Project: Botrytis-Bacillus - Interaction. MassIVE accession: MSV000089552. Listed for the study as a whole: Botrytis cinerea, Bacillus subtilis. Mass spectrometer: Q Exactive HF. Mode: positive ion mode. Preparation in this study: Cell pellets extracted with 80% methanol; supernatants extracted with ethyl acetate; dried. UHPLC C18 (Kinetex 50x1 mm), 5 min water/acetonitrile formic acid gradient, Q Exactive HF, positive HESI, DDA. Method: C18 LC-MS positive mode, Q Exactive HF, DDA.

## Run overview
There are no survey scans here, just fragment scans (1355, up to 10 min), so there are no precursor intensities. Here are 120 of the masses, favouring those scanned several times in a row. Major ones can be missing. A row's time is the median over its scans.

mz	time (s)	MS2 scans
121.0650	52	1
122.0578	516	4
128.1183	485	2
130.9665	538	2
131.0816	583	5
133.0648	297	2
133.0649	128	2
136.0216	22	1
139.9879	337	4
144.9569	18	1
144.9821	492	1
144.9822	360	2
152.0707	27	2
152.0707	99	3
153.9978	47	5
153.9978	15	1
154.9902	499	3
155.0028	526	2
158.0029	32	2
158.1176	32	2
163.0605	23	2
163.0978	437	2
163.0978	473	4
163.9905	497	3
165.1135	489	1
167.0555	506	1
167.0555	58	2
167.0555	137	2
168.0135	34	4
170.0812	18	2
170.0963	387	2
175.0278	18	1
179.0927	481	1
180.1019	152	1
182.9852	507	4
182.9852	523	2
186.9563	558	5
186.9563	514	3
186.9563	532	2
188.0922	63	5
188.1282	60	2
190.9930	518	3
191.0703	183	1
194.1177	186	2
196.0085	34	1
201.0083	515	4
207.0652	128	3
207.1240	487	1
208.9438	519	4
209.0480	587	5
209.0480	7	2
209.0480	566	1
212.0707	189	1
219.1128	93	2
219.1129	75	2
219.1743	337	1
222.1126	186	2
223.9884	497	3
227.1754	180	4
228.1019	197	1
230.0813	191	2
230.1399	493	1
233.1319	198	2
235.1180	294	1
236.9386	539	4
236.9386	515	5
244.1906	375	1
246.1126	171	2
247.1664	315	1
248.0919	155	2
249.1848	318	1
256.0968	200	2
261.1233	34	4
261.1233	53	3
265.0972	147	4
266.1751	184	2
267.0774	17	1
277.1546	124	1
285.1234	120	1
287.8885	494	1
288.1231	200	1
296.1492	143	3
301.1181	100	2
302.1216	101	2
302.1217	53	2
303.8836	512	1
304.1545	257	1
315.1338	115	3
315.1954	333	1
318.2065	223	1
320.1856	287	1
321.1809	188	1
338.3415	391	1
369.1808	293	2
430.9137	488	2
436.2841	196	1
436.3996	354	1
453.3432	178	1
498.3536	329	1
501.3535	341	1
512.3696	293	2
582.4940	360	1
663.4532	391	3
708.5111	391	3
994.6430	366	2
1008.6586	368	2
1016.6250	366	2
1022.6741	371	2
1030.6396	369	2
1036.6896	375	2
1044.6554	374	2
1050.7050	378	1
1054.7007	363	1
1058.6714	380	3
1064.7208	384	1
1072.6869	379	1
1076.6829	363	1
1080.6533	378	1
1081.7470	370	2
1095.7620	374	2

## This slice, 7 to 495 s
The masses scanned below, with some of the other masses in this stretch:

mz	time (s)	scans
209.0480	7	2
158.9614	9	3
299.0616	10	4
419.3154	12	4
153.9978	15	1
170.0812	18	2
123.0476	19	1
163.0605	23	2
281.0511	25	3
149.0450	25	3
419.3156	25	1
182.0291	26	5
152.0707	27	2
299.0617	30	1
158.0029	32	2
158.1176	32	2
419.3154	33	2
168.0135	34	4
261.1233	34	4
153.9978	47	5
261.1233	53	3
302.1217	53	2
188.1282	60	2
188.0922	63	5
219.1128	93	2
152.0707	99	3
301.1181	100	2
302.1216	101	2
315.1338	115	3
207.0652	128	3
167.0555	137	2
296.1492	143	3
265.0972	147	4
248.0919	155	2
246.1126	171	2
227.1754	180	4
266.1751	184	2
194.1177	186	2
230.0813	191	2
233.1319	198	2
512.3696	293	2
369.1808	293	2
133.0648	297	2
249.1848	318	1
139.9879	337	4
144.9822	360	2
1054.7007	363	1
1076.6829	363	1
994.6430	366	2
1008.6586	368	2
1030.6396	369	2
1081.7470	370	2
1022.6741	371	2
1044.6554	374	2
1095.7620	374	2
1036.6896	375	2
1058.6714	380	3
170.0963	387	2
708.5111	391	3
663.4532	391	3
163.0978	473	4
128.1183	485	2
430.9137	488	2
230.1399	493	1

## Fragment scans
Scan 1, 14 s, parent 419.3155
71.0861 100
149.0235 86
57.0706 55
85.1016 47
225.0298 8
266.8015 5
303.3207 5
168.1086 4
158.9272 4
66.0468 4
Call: Ion C26H43O4+, likely [M+H]+ of C26H42O4; structure open. Confidence 0.97.
Fragment ions: 149.0235 = C8H5O3+; 85.1016 = C6H13+; 71.0861 = C5H11+; 57.0706 = C4H9+

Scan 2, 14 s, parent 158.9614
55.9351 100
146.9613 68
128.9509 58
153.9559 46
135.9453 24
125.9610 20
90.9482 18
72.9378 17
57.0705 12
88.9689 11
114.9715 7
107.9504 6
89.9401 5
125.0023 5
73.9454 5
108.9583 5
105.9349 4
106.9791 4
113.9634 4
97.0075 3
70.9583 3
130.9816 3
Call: Likely salt cluster ion. Confidence 0.80.

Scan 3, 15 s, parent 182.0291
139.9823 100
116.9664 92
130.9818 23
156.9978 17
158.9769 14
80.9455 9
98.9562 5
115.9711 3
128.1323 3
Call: Likely inorganic or metal-containing ion. Confidence 0.80.

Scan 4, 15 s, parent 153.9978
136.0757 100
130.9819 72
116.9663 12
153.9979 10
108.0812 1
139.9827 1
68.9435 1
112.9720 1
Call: Likely inorganic or metal-containing ion. Confidence 0.80.

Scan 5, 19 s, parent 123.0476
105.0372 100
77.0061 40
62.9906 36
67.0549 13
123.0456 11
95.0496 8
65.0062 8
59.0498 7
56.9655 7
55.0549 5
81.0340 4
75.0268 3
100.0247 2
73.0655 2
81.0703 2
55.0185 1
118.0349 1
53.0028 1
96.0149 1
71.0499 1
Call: Ion C4H11O2S+, likely [M+H]+ of C4H10O2S; structure open. Confidence 0.93.
Chance of each structure for C4H10O2S [M+H]+: 3-methylsulfinylpropan-1-ol, C[S+]([O-])CCCO (in silico) 0.09; Thiodiglycol, OCCSCCO 0.03; something else 0.88
Fragment ions: 105.0372 = C4H9OS+ loss of H2O; 77.0061 = C2H5OS+ loss of C2H6O; 65.0062 = CH5OS+ loss of C3H6O; 62.9906 = CH3OS+ loss of C3H8O; 59.0498 = C3H7O+ loss of CH4OS; 55.0549 = C4H7+

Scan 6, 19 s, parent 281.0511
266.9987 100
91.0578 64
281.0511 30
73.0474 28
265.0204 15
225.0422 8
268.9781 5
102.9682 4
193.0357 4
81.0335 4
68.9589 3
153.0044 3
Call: Likely siloxane background ion. Confidence 0.95.

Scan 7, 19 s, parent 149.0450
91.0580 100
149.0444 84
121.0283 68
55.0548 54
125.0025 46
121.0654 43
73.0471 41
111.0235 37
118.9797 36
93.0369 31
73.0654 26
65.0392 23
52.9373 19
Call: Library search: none. Formula: undetermined. By mass alone: 73.0654 C4H9O+.

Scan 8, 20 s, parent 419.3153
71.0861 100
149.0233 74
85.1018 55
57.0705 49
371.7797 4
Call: Ion C26H43O4+, likely [M+H]+ of C26H42O4; structure open. Confidence 0.98. Likely class: Benzene and substituted derivatives.
Fragment ions: 149.0233 = C8H5O3+; 85.1018 = C6H13+; 71.0861 = C5H11+; 57.0705 = C4H9+

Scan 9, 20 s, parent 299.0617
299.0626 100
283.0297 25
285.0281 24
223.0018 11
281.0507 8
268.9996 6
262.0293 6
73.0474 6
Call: Likely metal adduct ion. Confidence 0.52.

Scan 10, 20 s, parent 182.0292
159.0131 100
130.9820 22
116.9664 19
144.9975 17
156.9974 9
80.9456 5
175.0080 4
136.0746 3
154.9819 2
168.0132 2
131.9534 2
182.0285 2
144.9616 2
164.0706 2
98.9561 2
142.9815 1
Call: Likely inorganic or metal-containing ion. This scan alone may not settle the call. Confidence 0.78.

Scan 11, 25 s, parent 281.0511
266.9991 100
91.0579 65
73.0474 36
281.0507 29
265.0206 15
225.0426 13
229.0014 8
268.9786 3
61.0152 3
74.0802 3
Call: Likely siloxane background ion. Confidence 0.95.

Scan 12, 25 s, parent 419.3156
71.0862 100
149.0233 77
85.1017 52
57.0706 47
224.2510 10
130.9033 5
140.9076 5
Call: Ion C26H43O4+, likely [M+H]+ of C26H42O4; structure open. Confidence 0.97. Likely class: Benzene and substituted derivatives.
Fragment ions: 149.0233 = C8H5O3+; 85.1017 = C6H13+; 71.0862 = C5H11+; 57.0706 = C4H9+

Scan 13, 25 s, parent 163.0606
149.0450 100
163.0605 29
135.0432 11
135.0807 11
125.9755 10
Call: Likely siloxane background ion. Confidence 0.95.

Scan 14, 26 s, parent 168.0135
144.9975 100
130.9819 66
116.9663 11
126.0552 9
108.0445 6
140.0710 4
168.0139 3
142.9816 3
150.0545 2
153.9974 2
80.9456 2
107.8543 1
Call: Likely inorganic or metal-containing ion. This scan alone may not settle the call. Confidence 0.78.

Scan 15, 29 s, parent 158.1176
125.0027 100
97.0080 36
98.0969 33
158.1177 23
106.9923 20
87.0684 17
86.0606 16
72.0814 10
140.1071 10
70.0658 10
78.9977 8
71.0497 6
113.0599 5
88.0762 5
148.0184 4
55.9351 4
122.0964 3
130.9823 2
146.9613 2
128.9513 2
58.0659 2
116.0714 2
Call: Ion C8H16NO2+, likely [M+H]+ of C8H15NO2; structure open. Some main peaks are unassigned, so the spectrum may be mixed.

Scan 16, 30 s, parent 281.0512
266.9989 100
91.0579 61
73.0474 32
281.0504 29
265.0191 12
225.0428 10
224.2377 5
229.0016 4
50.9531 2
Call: Likely siloxane background ion. Confidence 0.95.

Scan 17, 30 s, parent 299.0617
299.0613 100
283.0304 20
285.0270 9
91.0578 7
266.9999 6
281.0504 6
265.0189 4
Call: Likely metal adduct ion. Confidence 0.52.

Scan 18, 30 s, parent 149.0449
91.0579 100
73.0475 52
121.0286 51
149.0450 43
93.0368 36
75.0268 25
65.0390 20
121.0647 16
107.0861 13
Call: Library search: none. Formula: undetermined.

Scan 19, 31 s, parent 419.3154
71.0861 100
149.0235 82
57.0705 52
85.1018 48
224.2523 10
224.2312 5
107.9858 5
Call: Ion C26H43O4+, likely [M+H]+ of C26H42O4; structure open. Confidence 0.97.
Fragment ions: 149.0235 = C8H5O3+; 85.1018 = C6H13+; 71.0861 = C5H11+; 57.0705 = C4H9+

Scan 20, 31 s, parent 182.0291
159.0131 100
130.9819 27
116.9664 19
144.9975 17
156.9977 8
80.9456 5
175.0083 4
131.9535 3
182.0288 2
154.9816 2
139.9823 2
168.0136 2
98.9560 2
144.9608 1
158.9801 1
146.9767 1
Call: Likely inorganic or metal-containing ion. This scan alone may not settle the call. Confidence 0.78.

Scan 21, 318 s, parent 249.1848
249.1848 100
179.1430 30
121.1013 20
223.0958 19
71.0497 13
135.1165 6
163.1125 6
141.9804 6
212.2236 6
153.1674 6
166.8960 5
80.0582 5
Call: The ion is C16H25O2+. Confidence 0.95.
Chance of each structure for C16H24O2 [M+H]+: C=C(C(=O)OC)C1CCC2(C)CCCC(C)=C2C1 0.22; CC1=C2CCC(C)(C=O)C(=O)CC(CC1)C2(C)C 0.05; 12-(2-methylpropanoyl)tricyclo[6.3.1.01,6]dodecan-10-one, CC(C)C(=O)C1C2CC(=O)CC13CCCCC3C2 0.04; something else 0.69
Fragment ions: 249.1848 = C16H25O2+ (precursor); 179.1430 = C12H19O+ loss of C4H6O; 163.1125 = C11H15O+ loss of C5H10O; 135.1165 = C10H15+; 121.1013 = C9H13+; 71.0497 = C4H7O+

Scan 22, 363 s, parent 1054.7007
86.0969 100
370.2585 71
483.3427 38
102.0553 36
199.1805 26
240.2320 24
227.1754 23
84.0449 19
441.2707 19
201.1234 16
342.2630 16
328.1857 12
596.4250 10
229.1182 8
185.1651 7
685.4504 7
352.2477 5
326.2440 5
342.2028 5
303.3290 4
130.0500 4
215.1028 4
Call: [M+H]+ of C53H95N7O14; a weak lead is CCC(C)CCCCCCCCC(O)CC(=O)NC(CCC(=O)O)C(=O)NC(CC(C)C)C(=O)NC(CC(C)C)C(=O)NC(C(=O)NC(CC(=O)O)C(=O)NC(CC(C)C)C(=O)NC(CC(C)C)C(=O)O)C(C)C or something close to it. Confidence 0.52.
Chance of each structure for C53H95N7O14 [M+H]+: CCC(C)CCCCCCCCC(O)CC(=O)NC(CCC(=O)O)C(=O)NC(CC(C)C)C(=O)NC(CC(C)C)C(=O)NC(C(=O)NC(CC(=O)O)C(=O)NC(CC(C)C)C(=O)NC(CC(C)C)C(=O)O)C(C)C 0.19; CC(C)CCCCCCCCCC(O)CC(=O)NC(CCC(=O)O)C(=O)NC(CC(C)C)C(=O)NC(CC(C)C)C(=O)NC(C(=O)NC(CC(=O)O)C(=O)NC(CC(C)C)C(=O)NC(CC(C)C)C(=O)O)C(C)C 0.12; Gageostatin B, CCC(C)CC(C)CCCCCC(O)CC(=O)NC(CCC(=O)O)C(=O)NC(CC(C)C)C(=O)NC(CC(C)C)C(=O)NC(C(=O)NC(CC(=O)O)C(=O)NC(CC(C)C)C(=O)NC(CC(C)C)C(=O)O)C(C)C 0.05; something else 0.64
Fragment ions: 483.3427 = C26H47N2O6+; 370.2585 = C20H36NO5+; 352.2477 = C20H34NO4+; 342.2028 = C16H28N3O5+; 328.1857 = C13H24N6O4+•; 326.2440 = C17H32N3O3+; 240.2320 = C15H30NO+; 229.1182 = C10H17N2O4+; 227.1754 = C12H23N2O2+; 201.1234 = C9H17N2O3+; 199.1805 = C11H23N2O+; 185.1651 = C10H21N2O+; 130.0500 = C5H8NO3+; 102.0553 = C4H8NO2+; 86.0969 = C5H12N+; 84.0449 = C4H6NO+

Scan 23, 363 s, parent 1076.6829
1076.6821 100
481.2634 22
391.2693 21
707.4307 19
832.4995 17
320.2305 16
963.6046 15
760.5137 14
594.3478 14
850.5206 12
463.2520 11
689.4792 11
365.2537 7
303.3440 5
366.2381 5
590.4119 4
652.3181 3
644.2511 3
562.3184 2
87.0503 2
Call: Elutes with scan 22, and together they fit one molecule, C53H95N7O14, as [M+H]+ there and [M+Na]+ here. The ion is then C53H95N7NaO14+.
Fragment ions: 1076.6821 = C53H95N7NaO14+ (precursor); 832.4995 = C36H71N7NaO13+

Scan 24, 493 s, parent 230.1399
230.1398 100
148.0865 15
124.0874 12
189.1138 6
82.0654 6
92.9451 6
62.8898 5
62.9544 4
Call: The ion is C12H16N5+. Confidence 0.99. Likely class: Diazines.
Fragment ions: 230.1398 = C12H16N5+ (precursor); 189.1138 = C10H13N4+ loss of C2H3N; 148.0865 = C8H10N3+ loss of C4H6N2; 124.0874 = C6H10N3+; 82.0654 = C5H8N+

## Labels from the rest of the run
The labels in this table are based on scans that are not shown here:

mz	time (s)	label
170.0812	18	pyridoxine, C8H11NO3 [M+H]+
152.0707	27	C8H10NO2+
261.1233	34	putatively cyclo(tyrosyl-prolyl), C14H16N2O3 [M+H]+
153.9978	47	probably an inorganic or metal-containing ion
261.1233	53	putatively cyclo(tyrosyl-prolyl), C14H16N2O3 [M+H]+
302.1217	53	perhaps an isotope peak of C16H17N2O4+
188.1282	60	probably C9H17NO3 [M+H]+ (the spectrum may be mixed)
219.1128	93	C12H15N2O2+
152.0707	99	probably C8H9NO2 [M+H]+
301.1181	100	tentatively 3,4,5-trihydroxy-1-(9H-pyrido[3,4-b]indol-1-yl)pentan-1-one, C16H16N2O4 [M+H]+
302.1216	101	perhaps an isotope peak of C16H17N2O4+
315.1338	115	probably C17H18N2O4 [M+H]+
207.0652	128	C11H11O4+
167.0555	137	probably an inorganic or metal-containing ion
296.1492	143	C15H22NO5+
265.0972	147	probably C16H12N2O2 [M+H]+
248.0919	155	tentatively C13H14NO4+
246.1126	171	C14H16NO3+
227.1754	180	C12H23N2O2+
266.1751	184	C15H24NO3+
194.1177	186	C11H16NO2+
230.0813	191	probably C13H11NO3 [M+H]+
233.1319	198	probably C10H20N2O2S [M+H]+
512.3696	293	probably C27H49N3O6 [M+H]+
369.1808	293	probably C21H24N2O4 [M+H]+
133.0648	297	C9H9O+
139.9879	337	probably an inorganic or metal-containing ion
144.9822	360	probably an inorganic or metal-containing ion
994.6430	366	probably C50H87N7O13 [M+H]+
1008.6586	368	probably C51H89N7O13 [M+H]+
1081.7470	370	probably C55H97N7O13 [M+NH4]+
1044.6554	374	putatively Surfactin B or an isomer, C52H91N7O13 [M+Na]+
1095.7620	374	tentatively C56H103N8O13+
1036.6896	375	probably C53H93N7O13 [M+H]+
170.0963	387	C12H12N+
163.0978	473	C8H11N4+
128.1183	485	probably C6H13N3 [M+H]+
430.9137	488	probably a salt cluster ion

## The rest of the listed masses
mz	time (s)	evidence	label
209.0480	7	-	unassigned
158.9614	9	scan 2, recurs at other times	probably a salt cluster ion (perhaps background, or a peak's tail)
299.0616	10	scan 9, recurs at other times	probably a metal adduct ion (perhaps background, or a peak's tail)
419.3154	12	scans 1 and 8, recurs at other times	probably C26H42O4 [M+H]+ (perhaps background, or a peak's tail)
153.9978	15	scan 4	probably an inorganic or metal-containing ion
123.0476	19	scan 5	probably C4H10O2S [M+H]+
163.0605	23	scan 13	probably a siloxane background ion
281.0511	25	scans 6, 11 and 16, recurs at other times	probably a siloxane background ion (perhaps background, or a peak's tail)
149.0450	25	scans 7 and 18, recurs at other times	unassigned (perhaps background, or a peak's tail)
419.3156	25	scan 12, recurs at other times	probably C26H42O4 [M+H]+ (perhaps background, or a peak's tail)
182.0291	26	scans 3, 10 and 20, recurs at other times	probably an inorganic or metal-containing ion (perhaps background, or a peak's tail)
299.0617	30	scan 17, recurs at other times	probably a metal adduct ion (perhaps background, or a peak's tail)
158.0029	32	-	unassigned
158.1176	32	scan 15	probably C8H15NO2 [M+H]+ (the spectrum may be mixed)
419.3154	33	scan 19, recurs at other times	probably C26H42O4 [M+H]+ (perhaps background, or a peak's tail)
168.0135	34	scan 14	probably an inorganic or metal-containing ion
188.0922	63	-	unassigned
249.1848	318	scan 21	C16H25O2+
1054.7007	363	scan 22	tentatively CCC(C)CCCCCCCCC(O)CC(=O)NC(CCC(=O)O)C(=O)NC(CC(C)C)C(=O)NC(CC(C)C)C(=O)NC(C(=O)NC(CC(=O)O)C(=O)NC(CC(C)C)C(=O)NC(CC(C)C)C(=O)O)C(C)C or an isomer, C53H95N7O14 [M+H]+
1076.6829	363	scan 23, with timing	probably [M+Na]+ of the molecule that gives 1054.7007 (C53H95N7O14)
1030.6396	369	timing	probably [M+Na]+ of the molecule that gives 1008.6586 (C51H89N7O13)
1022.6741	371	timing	probably [M+H]+ of the molecule that gives 1044.6554 (putatively Surfactin B or an isomer)
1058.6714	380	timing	probably [M+Na]+ of the molecule that gives 1036.6896 (C53H93N7O13)
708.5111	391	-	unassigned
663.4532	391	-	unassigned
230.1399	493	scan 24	C12H16N5+

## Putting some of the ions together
- At 363 s, 2 masses probably come from one molecule, tentatively CCC(C)CCCCCCCCC(O)CC(=O)NC(CCC(=O)O)C(=O)NC(CC(C)C)C(=O)NC(CC(C)C)C(=O)NC(C(=O)NC(CC(=O)O)C(=O)NC(CC(C)C)C(=O)NC(CC(C)C)C(=O)O)C(C)C or an isomer (C53H95N7O14): 1054.7007 [M+H]+ and 1076.6829 [M+Na]+.
- At 368 s, 2 masses probably come from one molecule, C51H89N7O13: 1008.6586 [M+H]+ and 1030.6396 [M+Na]+.
- At 374 s, 2 masses probably come from one molecule, putatively Surfactin B or an isomer (C52H91N7O13): 1044.6554 [M+Na]+ and 1022.6741 [M+H]+.
- At 375 s, 2 masses probably come from one molecule, C53H93N7O13: 1036.6896 [M+H]+ and 1058.6714 [M+Na]+.